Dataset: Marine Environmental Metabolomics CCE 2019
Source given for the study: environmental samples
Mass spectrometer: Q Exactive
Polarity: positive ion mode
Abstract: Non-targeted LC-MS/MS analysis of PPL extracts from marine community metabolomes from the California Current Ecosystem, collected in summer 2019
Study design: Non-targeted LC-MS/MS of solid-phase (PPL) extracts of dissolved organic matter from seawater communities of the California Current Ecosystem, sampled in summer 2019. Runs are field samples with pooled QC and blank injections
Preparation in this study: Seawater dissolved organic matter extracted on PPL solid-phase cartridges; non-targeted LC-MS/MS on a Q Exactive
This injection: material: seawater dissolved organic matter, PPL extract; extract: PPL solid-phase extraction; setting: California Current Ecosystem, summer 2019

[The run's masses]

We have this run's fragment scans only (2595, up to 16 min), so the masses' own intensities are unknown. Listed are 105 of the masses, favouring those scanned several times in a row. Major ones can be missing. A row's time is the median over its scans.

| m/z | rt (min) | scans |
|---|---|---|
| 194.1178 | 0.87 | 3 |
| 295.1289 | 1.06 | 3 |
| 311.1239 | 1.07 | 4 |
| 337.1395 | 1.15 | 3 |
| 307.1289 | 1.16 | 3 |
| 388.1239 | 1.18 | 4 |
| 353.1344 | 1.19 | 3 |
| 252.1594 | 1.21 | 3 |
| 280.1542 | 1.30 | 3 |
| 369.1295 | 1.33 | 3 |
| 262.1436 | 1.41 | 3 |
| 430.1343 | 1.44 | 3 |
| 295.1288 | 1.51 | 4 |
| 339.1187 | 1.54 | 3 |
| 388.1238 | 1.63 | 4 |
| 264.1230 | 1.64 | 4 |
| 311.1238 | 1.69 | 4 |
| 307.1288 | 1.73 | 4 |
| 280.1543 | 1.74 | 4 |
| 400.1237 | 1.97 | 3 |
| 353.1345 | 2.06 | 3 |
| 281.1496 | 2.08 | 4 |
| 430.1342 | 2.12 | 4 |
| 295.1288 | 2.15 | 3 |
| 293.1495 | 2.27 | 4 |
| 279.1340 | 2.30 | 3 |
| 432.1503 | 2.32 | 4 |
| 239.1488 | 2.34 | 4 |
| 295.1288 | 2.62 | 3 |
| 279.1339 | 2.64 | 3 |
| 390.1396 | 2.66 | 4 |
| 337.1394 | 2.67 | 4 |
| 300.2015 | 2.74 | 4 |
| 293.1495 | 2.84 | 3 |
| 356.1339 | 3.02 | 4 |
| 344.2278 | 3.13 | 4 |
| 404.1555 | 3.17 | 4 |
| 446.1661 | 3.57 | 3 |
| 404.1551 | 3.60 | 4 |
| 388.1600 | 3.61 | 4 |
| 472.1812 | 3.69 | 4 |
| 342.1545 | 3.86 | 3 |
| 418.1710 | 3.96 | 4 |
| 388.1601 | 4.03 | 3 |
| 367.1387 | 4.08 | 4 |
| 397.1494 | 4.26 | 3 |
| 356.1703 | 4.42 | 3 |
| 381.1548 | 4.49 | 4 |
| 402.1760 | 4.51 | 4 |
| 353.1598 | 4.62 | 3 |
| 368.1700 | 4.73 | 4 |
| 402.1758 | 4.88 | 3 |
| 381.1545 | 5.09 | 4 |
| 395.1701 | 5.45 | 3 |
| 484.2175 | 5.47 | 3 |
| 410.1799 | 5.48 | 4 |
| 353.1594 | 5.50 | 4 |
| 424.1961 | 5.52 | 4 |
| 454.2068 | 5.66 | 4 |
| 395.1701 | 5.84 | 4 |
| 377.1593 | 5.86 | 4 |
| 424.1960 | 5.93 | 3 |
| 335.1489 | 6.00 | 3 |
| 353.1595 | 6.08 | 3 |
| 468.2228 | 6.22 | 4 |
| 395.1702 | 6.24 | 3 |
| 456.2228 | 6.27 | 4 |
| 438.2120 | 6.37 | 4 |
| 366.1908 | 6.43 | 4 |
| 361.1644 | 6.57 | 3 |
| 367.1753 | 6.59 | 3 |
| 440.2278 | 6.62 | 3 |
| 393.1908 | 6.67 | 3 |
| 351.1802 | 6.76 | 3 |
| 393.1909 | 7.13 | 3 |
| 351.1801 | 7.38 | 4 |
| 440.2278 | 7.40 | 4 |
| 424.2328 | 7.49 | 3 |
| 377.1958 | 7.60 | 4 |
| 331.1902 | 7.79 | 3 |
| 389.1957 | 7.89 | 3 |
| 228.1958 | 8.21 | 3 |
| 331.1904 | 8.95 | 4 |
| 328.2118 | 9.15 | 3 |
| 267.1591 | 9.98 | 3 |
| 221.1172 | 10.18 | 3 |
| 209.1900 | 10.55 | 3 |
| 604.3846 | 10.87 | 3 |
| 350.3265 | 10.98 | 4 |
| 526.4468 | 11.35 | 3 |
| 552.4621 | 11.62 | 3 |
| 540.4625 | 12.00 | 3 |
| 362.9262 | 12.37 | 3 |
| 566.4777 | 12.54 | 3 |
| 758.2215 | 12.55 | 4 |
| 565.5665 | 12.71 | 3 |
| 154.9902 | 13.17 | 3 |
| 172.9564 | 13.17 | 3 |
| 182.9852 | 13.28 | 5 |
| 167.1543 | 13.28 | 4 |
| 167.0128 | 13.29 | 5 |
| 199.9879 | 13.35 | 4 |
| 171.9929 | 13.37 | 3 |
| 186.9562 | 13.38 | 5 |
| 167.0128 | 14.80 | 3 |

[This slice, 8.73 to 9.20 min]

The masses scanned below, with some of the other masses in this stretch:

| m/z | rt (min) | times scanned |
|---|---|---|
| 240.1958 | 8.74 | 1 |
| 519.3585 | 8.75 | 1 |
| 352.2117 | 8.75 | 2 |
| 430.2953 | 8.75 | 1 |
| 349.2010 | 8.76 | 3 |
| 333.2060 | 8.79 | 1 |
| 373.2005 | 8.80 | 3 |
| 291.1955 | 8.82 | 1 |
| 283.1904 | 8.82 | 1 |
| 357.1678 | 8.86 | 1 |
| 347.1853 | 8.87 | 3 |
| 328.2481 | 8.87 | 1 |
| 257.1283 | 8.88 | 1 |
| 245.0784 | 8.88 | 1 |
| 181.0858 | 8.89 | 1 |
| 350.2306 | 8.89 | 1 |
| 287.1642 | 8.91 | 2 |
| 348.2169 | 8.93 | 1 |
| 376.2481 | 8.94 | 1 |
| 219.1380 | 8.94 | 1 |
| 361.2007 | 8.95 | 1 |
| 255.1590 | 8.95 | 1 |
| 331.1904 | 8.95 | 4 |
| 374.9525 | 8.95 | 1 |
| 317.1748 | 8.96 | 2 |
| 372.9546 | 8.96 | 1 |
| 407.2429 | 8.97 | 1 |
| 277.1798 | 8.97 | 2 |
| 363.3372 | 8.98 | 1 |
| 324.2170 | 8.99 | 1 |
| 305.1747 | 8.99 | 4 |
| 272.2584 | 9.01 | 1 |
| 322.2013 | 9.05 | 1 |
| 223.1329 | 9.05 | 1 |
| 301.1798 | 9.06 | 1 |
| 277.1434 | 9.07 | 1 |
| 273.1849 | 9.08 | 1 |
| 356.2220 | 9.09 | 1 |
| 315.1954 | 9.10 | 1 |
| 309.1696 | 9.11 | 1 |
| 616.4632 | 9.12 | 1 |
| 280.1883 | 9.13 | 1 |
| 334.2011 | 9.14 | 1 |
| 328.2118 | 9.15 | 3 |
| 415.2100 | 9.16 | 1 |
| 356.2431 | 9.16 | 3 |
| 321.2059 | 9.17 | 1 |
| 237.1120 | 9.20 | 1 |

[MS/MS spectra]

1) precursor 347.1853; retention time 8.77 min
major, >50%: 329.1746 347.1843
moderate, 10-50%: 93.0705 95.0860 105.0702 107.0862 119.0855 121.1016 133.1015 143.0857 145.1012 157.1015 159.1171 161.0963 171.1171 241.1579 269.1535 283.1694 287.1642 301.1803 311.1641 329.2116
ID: Ion formula C20H27O5+; adduct and structure open.
Assigned peaks:
- 93.0705 = C7H9+
- 95.0860 = C7H11+
- 105.0702 = C8H9+
- 107.0862 = C8H11+
- 119.0855 = C9H11+
- 121.1016 = C9H13+
- 143.0857 = C11H11+
- 157.1015 = C12H13+ (C8H14O5 lost)
- 159.1171 = C12H15+ (C8H12O5 lost)
- 161.0963 = C11H13O+ (C9H14O4 lost)
- 171.1171 = C13H15+ (C7H12O5 lost)
- 269.1535 = C18H21O2+ (C2H6O3 lost)
- 283.1694 = C19H23O2+ (CH2O2 + H2O lost)
- 287.1642 = C18H23O3+ (C2H4O2 lost)
- 301.1803 = C19H25O3+ (CH2O2 lost)
- 311.1641 = C20H23O3+ (2 H2O lost)
- 347.1843 = C20H27O5+ (precursor)

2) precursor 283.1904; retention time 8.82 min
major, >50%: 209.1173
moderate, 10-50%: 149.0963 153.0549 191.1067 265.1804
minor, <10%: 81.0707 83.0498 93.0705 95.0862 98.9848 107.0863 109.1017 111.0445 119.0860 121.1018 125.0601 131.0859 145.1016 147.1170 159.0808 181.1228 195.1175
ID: Likely formula C16H26O4 ([M+H]+, ion C16H27O4+).
Assigned peaks:
- 81.0707 = C6H9+
- 83.0498 = C5H7O+
- 93.0705 = C7H9+ (C9H18O4 lost)
- 95.0862 = C7H11+ (C9H16O4 lost)
- 107.0863 = C8H11+ (C8H16O4 lost)
- 109.1017 = C8H13+ (C8H14O4 lost)
- 111.0445 = C6H7O2+ (C10H20O2 lost)
- 119.0860 = C9H11+ (C7H16O4 lost)
- 121.1018 = C9H13+ (C7H14O4 lost)
- 125.0601 = C7H9O2+ (C9H18O2 lost)
- 131.0859 = C10H11+
- 147.1170 = C11H15+ (C5H12O4 lost)
- 149.0963 = C10H13O+ (C6H14O3 lost)
- 153.0549 = C8H9O3+ (C8H18O lost)
- 181.1228 = C11H17O2+ (C5H10O2 lost)
- 195.1175 = C15H15+
- 209.1173 = C12H17O3+ (C4H10O lost)
- 265.1804 = C16H25O3+ (H2O lost)

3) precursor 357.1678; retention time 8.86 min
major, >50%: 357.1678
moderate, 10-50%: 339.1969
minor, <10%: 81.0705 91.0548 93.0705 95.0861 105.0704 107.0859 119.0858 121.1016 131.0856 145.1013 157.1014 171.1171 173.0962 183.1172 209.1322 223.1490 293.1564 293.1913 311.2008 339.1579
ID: Ion formula C19H26NaO5+; adduct and structure open. This ion alone may not settle the call.
Assigned peaks:
- 81.0705 = C6H9+
- 91.0548 = C7H7+
- 93.0705 = C7H9+
- 95.0861 = C7H11+
- 105.0704 = C8H9+
- 107.0859 = C8H11+
- 119.0858 = C9H11+
- 121.1016 = C9H13+
- 131.0856 = C10H11+
- 157.1014 = C12H13+
- 171.1171 = C13H15+ (C6H11NaO5 lost)
- 173.0962 = C12H13O+ (C7H13NaO4 lost)
- 183.1172 = C14H15+ (C5H11NaO5 lost)
- 209.1322 = C16H17+
- 223.1490 = C17H19+
- 339.1579 = C19H24NaO4+ (H2O lost)
- 357.1678 = C19H26NaO5+ (precursor)

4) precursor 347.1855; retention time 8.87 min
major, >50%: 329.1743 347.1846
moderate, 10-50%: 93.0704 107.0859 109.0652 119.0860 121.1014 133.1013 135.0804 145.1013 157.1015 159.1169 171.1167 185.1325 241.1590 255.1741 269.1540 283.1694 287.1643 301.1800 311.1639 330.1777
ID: Likely formula C20H26O5 ([M+H]+, ion C20H27O5+).
Assigned peaks:
- 93.0704 = C7H9+
- 107.0859 = C8H11+
- 109.0652 = C7H9O+
- 119.0860 = C9H11+
- 121.1014 = C9H13+
- 135.0804 = C9H11O+
- 157.1015 = C12H13+ (C8H14O5 lost)
- 159.1169 = C12H15+ (C8H12O5 lost)
- 171.1167 = C13H15+ (C7H12O5 lost)
- 185.1325 = C14H17+ (C6H10O5 lost)
- 241.1590 = C17H21O+ (C3H6O4 lost)
- 269.1540 = C18H21O2+ (C2H6O3 lost)
- 283.1694 = C19H23O2+ (CH2O2 + H2O lost)
- 287.1643 = C18H23O3+ (C2H4O2 lost)
- 301.1800 = C19H25O3+ (CH2O2 lost)
- 347.1846 = C20H27O5+ (precursor)

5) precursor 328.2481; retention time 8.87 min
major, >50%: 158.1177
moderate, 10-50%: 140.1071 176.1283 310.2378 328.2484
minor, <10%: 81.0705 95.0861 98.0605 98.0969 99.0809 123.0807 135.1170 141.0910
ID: [M+H]+ of C18H33NO4; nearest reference CC(C)CC1NC(=O)CCCCCCCC(C)OC(=O)CC1O, or a close isomer.
Assigned peaks:
- 123.0807 = C8H11O+
- 135.1170 = C10H15+ (C8H19NO4 lost)
- 140.1071 = C8H14NO+ (C10H20O3 lost)
- 158.1177 = C8H16NO2+ (C10H18O2 lost)
- 176.1283 = C8H18NO3+ (C10H16O lost)
- 310.2378 = C18H32NO3+ (H2O lost)
- 328.2484 = C18H34NO4+ (precursor)

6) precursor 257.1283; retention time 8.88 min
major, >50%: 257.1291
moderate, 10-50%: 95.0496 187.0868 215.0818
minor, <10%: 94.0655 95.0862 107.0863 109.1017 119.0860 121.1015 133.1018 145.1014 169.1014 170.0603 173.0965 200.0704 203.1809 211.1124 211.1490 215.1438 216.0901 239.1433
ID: Ion formula C15H17N2O2+; adduct and structure open.
Assigned peaks:
- 94.0655 = C6H8N+ (C9H9NO2 lost)
- 95.0496 = C6H7O+ (C9H10N2O lost)
- 95.0862 = C7H11+ (C8H6N2O2 lost)
- 107.0863 = C8H11+ (C7H6N2O2 lost)
- 109.1017 = C8H13+ (C7H4N2O2 lost)
- 119.0860 = C9H11+ (C6H6N2O2 lost)
- 121.1015 = C9H13+ (C6H4N2O2 lost)
- 169.1014 = C13H13+ (C2H4N2O2 lost)
- 170.0603 = C11H8NO+ (C4H9NO lost)
- 173.0965 = C12H13O+ (C3H4N2O lost)
- 187.0868 = C11H11N2O+ (C4H6O lost)
- 200.0704 = C12H10NO2+ (C3H7N lost)
- 215.0818 = C12H11N2O2+ (C3H6 lost)
- 257.1291 = C15H17N2O2+ (precursor)

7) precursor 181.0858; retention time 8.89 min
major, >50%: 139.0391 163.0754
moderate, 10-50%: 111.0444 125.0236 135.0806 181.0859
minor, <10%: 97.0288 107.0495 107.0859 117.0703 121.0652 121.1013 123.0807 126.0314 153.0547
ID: Ion formula C10H13O3+; adduct and structure open.
Assigned peaks:
- 107.0495 = C7H7O+ (C3H6O2 lost)
- 111.0444 = C6H7O2+ (C4H6O lost)
- 121.0652 = C8H9O+ (C2H4O2 lost)
- 125.0236 = C6H5O3+ (C4H8 lost)
- 135.0806 = C9H11O+ (CH2O2 lost)
- 139.0391 = C7H7O3+ (C3H6 lost)
- 153.0547 = C8H9O3+ (C2H4 lost)
- 163.0754 = C10H11O2+ (H2O lost)
- 181.0859 = C10H13O3+ (precursor)

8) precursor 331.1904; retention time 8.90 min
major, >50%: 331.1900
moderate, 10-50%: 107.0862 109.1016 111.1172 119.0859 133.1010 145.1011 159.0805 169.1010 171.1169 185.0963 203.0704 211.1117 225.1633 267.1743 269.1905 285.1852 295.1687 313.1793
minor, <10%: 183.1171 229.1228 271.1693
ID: Ion formula C20H27O4+; adduct and structure open.
Assigned peaks:
- 107.0862 = C8H11+
- 109.1016 = C8H13+
- 111.1172 = C8H15+
- 119.0859 = C9H11+
- 159.0805 = C11H11O+ (C9H16O3 lost)
- 169.1010 = C13H13+ (C7H14O4 lost)
- 171.1169 = C13H15+ (C7H12O4 lost)
- 183.1171 = C14H15+ (C6H12O4 lost)
- 185.0963 = C13H13O+ (C7H14O3 lost)
- 203.0704 = C12H11O3+ (C8H16O lost)
- 211.1117 = C15H15O+ (C5H12O3 lost)
- 229.1228 = C15H17O2+ (C5H10O2 lost)
- 267.1743 = C19H23O+ (CH2O2 + H2O lost)
- 269.1905 = C19H25O+ (CH2O3 lost)
- 271.1693 = C18H23O2+ (C2H4O2 lost)
- 285.1852 = C19H25O2+ (CH2O2 lost)
- 331.1900 = C20H27O4+ (precursor)

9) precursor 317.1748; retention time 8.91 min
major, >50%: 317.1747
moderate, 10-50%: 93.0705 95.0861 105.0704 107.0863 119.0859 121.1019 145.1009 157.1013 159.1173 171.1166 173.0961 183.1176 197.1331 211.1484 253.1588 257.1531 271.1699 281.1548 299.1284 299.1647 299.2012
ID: Likely formula C19H24O4 ([M+H]+, ion C19H25O4+).
Assigned peaks:
- 93.0705 = C7H9+
- 95.0861 = C7H11+
- 105.0704 = C8H9+
- 107.0863 = C8H11+
- 119.0859 = C9H11+ (C10H14O4 lost)
- 121.1019 = C9H13+ (C10H12O4 lost)
- 157.1013 = C12H13+ (C7H12O4 lost)
- 159.1173 = C12H15+ (C7H10O4 lost)
- 171.1166 = C13H15+ (C6H10O4 lost)
- 173.0961 = C12H13O+ (C7H12O3 lost)
- 183.1176 = C14H15+ (C5H10O4 lost)
- 197.1331 = C15H17+ (C4H8O4 lost)
- 211.1484 = C16H19+ (C3H6O4 lost)
- 253.1588 = C18H21O+ (CH2O2 + H2O lost)
- 271.1699 = C18H23O2+ (CH2O2 lost)
- 281.1548 = C19H21O2+ (2 H2O lost)
- 299.1647 = C19H23O3+ (H2O lost)
- 317.1747 = C19H25O4+ (precursor)

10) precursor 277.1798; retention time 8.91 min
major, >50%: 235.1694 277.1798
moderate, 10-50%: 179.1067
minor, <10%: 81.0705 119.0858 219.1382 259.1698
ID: Ion formula C17H25O3+; adduct and structure open.
Assigned peaks:
- 179.1067 = C11H15O2+ (C6H10O lost)
- 235.1694 = C15H23O2+ (C2H2O lost)
- 277.1798 = C17H25O3+ (precursor)

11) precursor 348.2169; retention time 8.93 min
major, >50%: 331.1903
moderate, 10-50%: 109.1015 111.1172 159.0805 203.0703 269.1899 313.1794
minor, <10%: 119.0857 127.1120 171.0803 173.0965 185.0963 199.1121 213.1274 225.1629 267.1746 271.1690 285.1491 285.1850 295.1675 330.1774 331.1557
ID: Likely formula C20H26O4 ([M+NH4]+, ion C20H30NO4+).
Assigned peaks:
- 109.1015 = C8H13+
- 111.1172 = C8H15+
- 159.0805 = C11H11O+ (C9H19NO3 lost)
- 171.0803 = C12H11O+ (C8H19NO3 lost)
- 185.0963 = C13H13O+ (C7H17NO3 lost)
- 203.0703 = C12H11O3+ (C8H19NO lost)
- 267.1746 = C19H23O+
- 269.1899 = C19H25O+ (CH5NO3 lost)
- 285.1850 = C19H25O2+ (CH5NO2 lost)
- 331.1903 = C20H27O4+ (NH3 lost)

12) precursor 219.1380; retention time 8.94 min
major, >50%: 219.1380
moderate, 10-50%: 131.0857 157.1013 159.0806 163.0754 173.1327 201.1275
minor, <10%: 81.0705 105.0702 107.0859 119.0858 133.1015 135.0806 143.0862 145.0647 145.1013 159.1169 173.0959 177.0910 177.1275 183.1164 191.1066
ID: Ion formula C14H19O2+; adduct and structure open.
Assigned peaks:
- 81.0705 = C6H9+ (C8H10O2 lost)
- 105.0702 = C8H9+ (C6H10O2 lost)
- 107.0859 = C8H11+ (C6H8O2 lost)
- 119.0858 = C9H11+ (C5H8O2 lost)
- 131.0857 = C10H11+ (C4H8O2 lost)
- 135.0806 = C9H11O+ (C5H8O lost)
- 143.0862 = C11H11+ (C3H8O2 lost)
- 145.0647 = C10H9O+ (C4H10O lost)
- 157.1013 = C12H13+ (C2H6O2 lost)
- 159.0806 = C11H11O+ (C3H8O lost)
- 159.1169 = C12H15+ (C2H4O2 lost)
- 163.0754 = C10H11O2+ (C4H8 lost)
- 173.0959 = C12H13O+ (C2H6O lost)
- 173.1327 = C13H17+ (CH2O2 lost)
- 177.0910 = C11H13O2+ (C3H6 lost)
- 177.1275 = C12H17O+ (C2H2O lost)
- 183.1164 = C14H15+ (2 H2O lost)
- 191.1066 = C12H15O2+ (C2H4 lost)
- 201.1275 = C14H17O+ (H2O lost)
- 219.1380 = C14H19O2+ (precursor)

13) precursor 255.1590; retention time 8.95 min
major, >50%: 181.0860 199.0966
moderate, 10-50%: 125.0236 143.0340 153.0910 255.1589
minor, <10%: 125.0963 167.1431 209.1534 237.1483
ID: Ion formula C14H23O4+; adduct and structure open.
Assigned peaks:
- 125.0236 = C6H5O3+ (C8H18O lost)
- 125.0963 = C8H13O+ (C6H10O3 lost)
- 143.0340 = C6H7O4+ (C8H16 lost)
- 153.0910 = C9H13O2+ (C5H10O2 lost)
- 167.1431 = C11H19O+ (C3H4O3 lost)
- 181.0860 = C10H13O3+ (C4H10O lost)
- 199.0966 = C10H15O4+ (C4H8 lost)
- 237.1483 = C14H21O3+ (H2O lost)
- 255.1589 = C14H23O4+ (precursor)

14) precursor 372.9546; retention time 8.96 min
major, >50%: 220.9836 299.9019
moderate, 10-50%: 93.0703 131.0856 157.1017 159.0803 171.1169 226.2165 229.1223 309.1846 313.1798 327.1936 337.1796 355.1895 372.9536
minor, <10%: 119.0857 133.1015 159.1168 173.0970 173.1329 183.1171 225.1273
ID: Likely formula C13H14Br2N2O ([M+H]+, ion C13H15Br2N2O+).
Assigned peaks:
- 93.0703 = C7H9+
- 119.0857 = C9H11+
- 131.0856 = C10H11+
- 157.1017 = C12H13+
- 159.0803 = C11H11O+
- 159.1168 = C12H15+
- 171.1169 = C13H15+
- 173.0970 = C12H13O+ (CH2Br2N2 lost)
- 220.9836 = C10H8BrN+•
- 299.9019 = C10H8Br2N+ (C3H7NO lost)
- 372.9536 = C13H15Br2N2O+ (precursor)

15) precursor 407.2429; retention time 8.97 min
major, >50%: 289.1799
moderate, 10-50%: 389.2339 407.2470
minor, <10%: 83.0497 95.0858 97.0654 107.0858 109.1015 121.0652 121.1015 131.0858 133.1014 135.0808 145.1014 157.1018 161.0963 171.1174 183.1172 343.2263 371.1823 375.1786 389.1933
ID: Likely formula C23H34O6 ([M+H]+, ion C23H35O6+).
Structure candidates for C23H34O6 [M+H]+, most likely first:
- 0.06 Strophanthidol, CC12CCC3C(CCC4(O)CC(O)CCC34CO)C1(O)CCC2C1=CC(=O)OC1
- 0.04 CC12CC(O)C(O)CC1(O)CCC1C2CCC2(C)C(C3=CC(=O)OC3)CCC12O
- 0.90 something else
Assigned peaks:
- 83.0497 = C5H7O+
- 95.0858 = C7H11+
- 97.0654 = C6H9O+
- 107.0858 = C8H11+
- 109.1015 = C8H13+
- 121.0652 = C8H9O+
- 121.1015 = C9H13+
- 131.0858 = C10H11+
- 135.0808 = C9H11O+
- 157.1018 = C12H13+
- 161.0963 = C11H13O+
- 171.1174 = C13H15+
- 183.1172 = C14H15+
- 289.1799 = C18H25O3+ (C5H10O3 lost)
- 389.2339 = C23H33O5+ (H2O lost)
- 407.2470 = C23H35O6+ (precursor)

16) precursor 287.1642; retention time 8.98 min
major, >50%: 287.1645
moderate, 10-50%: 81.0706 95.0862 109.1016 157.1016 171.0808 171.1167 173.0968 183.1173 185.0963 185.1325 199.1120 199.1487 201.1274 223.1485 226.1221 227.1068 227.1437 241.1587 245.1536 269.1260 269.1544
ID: Ion formula C18H23O3+; adduct and structure open.
Assigned peaks:
- 81.0706 = C6H9+
- 95.0862 = C7H11+ (C11H12O3 lost)
- 109.1016 = C8H13+ (C10H10O3 lost)
- 157.1016 = C12H13+ (C6H10O3 lost)
- 171.0808 = C12H11O+ (C6H12O2 lost)
- 171.1167 = C13H15+ (C5H8O3 lost)
- 173.0968 = C12H13O+ (C6H10O2 lost)
- 183.1173 = C14H15+ (C4H8O3 lost)
- 185.0963 = C13H13O+ (C5H10O2 lost)
- 185.1325 = C14H17+ (C4H6O3 lost)
- 199.1120 = C14H15O+ (C4H8O2 lost)
- 199.1487 = C15H19+ (C3H4O3 lost)
- 201.1274 = C14H17O+ (C4H6O2 lost)
- 223.1485 = C17H19+ (CH2O2 + H2O lost)
- 227.1068 = C15H15O2+ (C3H8O lost)
- 227.1437 = C16H19O+ (C2H4O2 lost)
- 241.1587 = C17H21O+ (CH2O2 lost)
- 245.1536 = C16H21O2+ (C2H2O lost)
- 269.1544 = C18H21O2+ (H2O lost)
- 287.1645 = C18H23O3+ (precursor)

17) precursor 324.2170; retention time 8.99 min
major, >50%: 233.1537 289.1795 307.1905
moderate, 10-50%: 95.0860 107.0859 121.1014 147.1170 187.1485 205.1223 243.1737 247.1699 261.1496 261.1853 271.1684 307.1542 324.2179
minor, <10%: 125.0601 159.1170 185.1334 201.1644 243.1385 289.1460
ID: Likely formula C18H26O4 ([M+NH4]+, ion C18H30NO4+).
Assigned peaks:
- 95.0860 = C7H11+
- 107.0859 = C8H11+
- 121.1014 = C9H13+
- 125.0601 = C7H9O2+ (C11H21NO2 lost)
- 147.1170 = C11H15+ (C7H15NO4 lost)
- 159.1170 = C12H15+ (C6H15NO4 lost)
- 187.1485 = C14H19+ (C4H11NO4 lost)
- 201.1644 = C15H21+ (C3H9NO4 lost)
- 205.1223 = C13H17O2+ (C5H13NO2 lost)
- 233.1537 = C15H21O2+ (C3H9NO2 lost)
- 243.1385 = C16H19O2+
- 247.1699 = C16H23O2+ (C2H7NO2 lost)
- 261.1496 = C16H21O3+
- 261.1853 = C17H25O2+ (CH5NO2 lost)
- 307.1905 = C18H27O4+ (NH3 lost)
- 324.2179 = C18H30NO4+ (precursor)

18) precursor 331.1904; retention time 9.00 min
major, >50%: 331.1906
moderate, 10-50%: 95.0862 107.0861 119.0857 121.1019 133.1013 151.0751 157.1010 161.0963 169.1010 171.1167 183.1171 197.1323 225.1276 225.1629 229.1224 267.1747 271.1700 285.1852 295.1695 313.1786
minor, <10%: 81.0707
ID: Comes out with scan 11, and the two masses fit one molecule, C20H26O4, as [M+NH4]+ there and [M+H]+ here. So this ion is probably C20H27O4+.
Assigned peaks:
- 81.0707 = C6H9+
- 95.0862 = C7H11+
- 107.0861 = C8H11+
- 119.0857 = C9H11+
- 121.1019 = C9H13+
- 151.0751 = C9H11O2+ (C11H16O2 lost)
- 157.1010 = C12H13+ (C8H14O4 lost)
- 161.0963 = C11H13O+ (C9H14O3 lost)
- 169.1010 = C13H13+ (C7H14O4 lost)
- 171.1167 = C13H15+ (C7H12O4 lost)
- 183.1171 = C14H15+ (C6H12O4 lost)
- 197.1323 = C15H17+ (C5H10O4 lost)
- 225.1276 = C16H17O+ (C4H10O3 lost)
- 229.1224 = C15H17O2+ (C5H10O2 lost)
- 267.1747 = C19H23O+ (CH2O2 + H2O lost)
- 271.1700 = C18H23O2+ (C2H4O2 lost)
- 285.1852 = C19H25O2+ (CH2O2 lost)
- 295.1695 = C20H23O2+ (2 H2O lost)
- 331.1906 = C20H27O4+ (precursor)

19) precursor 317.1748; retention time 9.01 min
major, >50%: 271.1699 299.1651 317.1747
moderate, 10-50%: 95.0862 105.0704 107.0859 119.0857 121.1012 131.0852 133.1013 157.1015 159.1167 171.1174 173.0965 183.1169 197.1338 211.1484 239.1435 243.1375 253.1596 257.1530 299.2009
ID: Likely formula C19H24O4 ([M+H]+, ion C19H25O4+).
Assigned peaks:
- 95.0862 = C7H11+
- 105.0704 = C8H9+
- 107.0859 = C8H11+
- 119.0857 = C9H11+ (C10H14O4 lost)
- 121.1012 = C9H13+ (C10H12O4 lost)
- 131.0852 = C10H11+ (C9H14O4 lost)
- 157.1015 = C12H13+ (C7H12O4 lost)
- 159.1167 = C12H15+ (C7H10O4 lost)
- 171.1174 = C13H15+ (C6H10O4 lost)
- 173.0965 = C12H13O+ (C7H12O3 lost)
- 183.1169 = C14H15+ (C5H10O4 lost)
- 197.1338 = C15H17+ (C4H8O4 lost)
- 211.1484 = C16H19+ (C3H6O4 lost)
- 239.1435 = C17H19O+ (C2H6O3 lost)
- 253.1596 = C18H21O+ (CH2O2 + H2O lost)
- 271.1699 = C18H23O2+ (CH2O2 lost)
- 299.1651 = C19H23O3+ (H2O lost)
- 317.1747 = C19H25O4+ (precursor)

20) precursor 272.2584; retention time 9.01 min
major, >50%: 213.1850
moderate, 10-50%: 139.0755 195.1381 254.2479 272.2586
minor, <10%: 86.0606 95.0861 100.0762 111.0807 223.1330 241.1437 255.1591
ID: Ion formula C16H34NO2+; adduct and structure open.
Assigned peaks:
- 100.0762 = C5H10NO+ (C11H24O lost)
- 111.0807 = C7H11O+
- 213.1850 = C13H25O2+ (C3H9N lost)
- 254.2479 = C16H32NO+ (H2O lost)
- 272.2586 = C16H34NO2+ (precursor)

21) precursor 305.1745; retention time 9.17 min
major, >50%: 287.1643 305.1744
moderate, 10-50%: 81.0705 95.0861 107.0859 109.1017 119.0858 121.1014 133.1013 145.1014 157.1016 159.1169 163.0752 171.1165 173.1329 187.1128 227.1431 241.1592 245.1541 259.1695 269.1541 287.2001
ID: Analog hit: parthenolide | C=C1C(=O)OC2C1CCC(C)=CCCC1(C)OC21 | [M+H]+ | delta +56.0262 | +C3H4O. Likely C18H24O4, observed as [M+H]+. The scaffold is a hypothesis.
Assigned peaks:
- 81.0705 = C6H9+
- 95.0861 = C7H11+
- 107.0859 = C8H11+ (C10H14O4 lost)
- 109.1017 = C8H13+ (C10H12O4 lost)
- 119.0858 = C9H11+ (C9H14O4 lost)
- 121.1014 = C9H13+ (C9H12O4 lost)
- 157.1016 = C12H13+ (C6H12O4 lost)
- 159.1169 = C12H15+ (C6H10O4 lost)
- 171.1165 = C13H15+ (C5H10O4 lost)
- 187.1128 = C13H15O+ (C5H10O3 lost)
- 227.1431 = C16H19O+ (C2H6O3 lost)
- 241.1592 = C17H21O+ (CH2O2 + H2O lost)
- 245.1541 = C16H21O2+ (C2H4O2 lost)
- 259.1695 = C17H23O2+ (CH2O2 lost)
- 269.1541 = C18H21O2+ (2 H2O lost)
- 287.1643 = C18H23O3+ (H2O lost)
- 305.1744 = C18H25O4+ (precursor)

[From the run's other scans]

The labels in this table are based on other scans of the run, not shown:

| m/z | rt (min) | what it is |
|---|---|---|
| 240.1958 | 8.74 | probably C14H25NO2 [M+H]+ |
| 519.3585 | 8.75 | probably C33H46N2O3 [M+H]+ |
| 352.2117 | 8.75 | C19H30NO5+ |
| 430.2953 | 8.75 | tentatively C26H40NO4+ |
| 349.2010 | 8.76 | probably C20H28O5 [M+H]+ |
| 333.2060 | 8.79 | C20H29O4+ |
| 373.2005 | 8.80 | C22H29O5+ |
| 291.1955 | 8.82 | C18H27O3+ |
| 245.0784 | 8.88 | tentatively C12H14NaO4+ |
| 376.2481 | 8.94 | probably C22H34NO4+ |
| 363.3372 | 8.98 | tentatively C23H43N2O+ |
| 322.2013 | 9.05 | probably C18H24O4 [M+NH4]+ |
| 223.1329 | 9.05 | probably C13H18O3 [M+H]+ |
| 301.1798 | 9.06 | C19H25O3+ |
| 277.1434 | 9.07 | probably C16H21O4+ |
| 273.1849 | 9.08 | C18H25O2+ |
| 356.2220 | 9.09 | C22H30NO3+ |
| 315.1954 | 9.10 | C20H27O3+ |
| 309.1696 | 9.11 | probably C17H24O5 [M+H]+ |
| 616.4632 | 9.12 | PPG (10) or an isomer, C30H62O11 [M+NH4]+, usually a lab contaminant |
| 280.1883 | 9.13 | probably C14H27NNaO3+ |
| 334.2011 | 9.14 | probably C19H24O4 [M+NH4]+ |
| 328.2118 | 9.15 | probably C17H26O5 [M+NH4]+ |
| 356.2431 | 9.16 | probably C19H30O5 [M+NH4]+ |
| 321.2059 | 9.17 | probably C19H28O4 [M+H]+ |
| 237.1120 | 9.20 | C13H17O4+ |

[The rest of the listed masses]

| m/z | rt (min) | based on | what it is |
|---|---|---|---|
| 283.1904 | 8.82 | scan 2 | probably C16H26O4 [M+H]+ |
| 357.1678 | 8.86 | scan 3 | probably C19H26NaO5+ |
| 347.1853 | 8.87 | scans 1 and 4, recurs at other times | probably C20H26O5 [M+H]+ (perhaps background, or a peak's tail) |
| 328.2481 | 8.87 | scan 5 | tentatively CC(C)CC1NC(=O)CCCCCCCC(C)OC(=O)CC1O or an isomer, C18H33NO4 [M+H]+ |
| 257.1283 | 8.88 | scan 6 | C15H17N2O2+ |
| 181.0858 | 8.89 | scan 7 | C10H13O3+ |
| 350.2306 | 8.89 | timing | probably [M+Na]+ of the molecule that gives 328.2481 (tentatively CC(C)CC1NC(=O)CCCCCCCC(C)OC(=O)CC1O or an isomer) |
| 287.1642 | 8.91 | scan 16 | C18H23O3+ |
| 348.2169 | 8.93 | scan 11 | probably C20H26O4 [M+NH4]+ |
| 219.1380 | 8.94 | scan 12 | C14H19O2+ |
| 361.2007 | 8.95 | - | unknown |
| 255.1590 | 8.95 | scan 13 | C14H23O4+ |
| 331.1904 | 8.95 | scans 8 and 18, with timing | probably [M+H]+ of the molecule that gives 348.2169 (C20H26O4) |
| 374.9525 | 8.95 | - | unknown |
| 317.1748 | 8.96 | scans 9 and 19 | probably C19H24O4 [M+H]+ |
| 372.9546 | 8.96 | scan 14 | probably C13H14Br2N2O [M+H]+ |
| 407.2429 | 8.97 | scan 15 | probably C23H34O6 [M+H]+ |
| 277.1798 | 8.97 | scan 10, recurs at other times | C17H25O3+ (perhaps background, or a peak's tail) |
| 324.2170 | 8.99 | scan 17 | probably C18H26O4 [M+NH4]+ |
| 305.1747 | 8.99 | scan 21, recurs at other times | probably C18H24O4 [M+H]+ (perhaps background, or a peak's tail) |
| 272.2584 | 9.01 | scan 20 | C16H34NO2+ |
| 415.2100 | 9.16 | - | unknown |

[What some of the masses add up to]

- At 8.87 min, 2 masses probably come from one molecule, tentatively CC(C)CC1NC(=O)CCCCCCCC(C)OC(=O)CC1O or an isomer (C18H33NO4): 328.2481 [M+H]+ and 350.2306 [M+Na]+.
- At 8.93 min, 2 masses probably come from one molecule, C20H26O4: 348.2169 [M+NH4]+ and 331.1904 [M+H]+.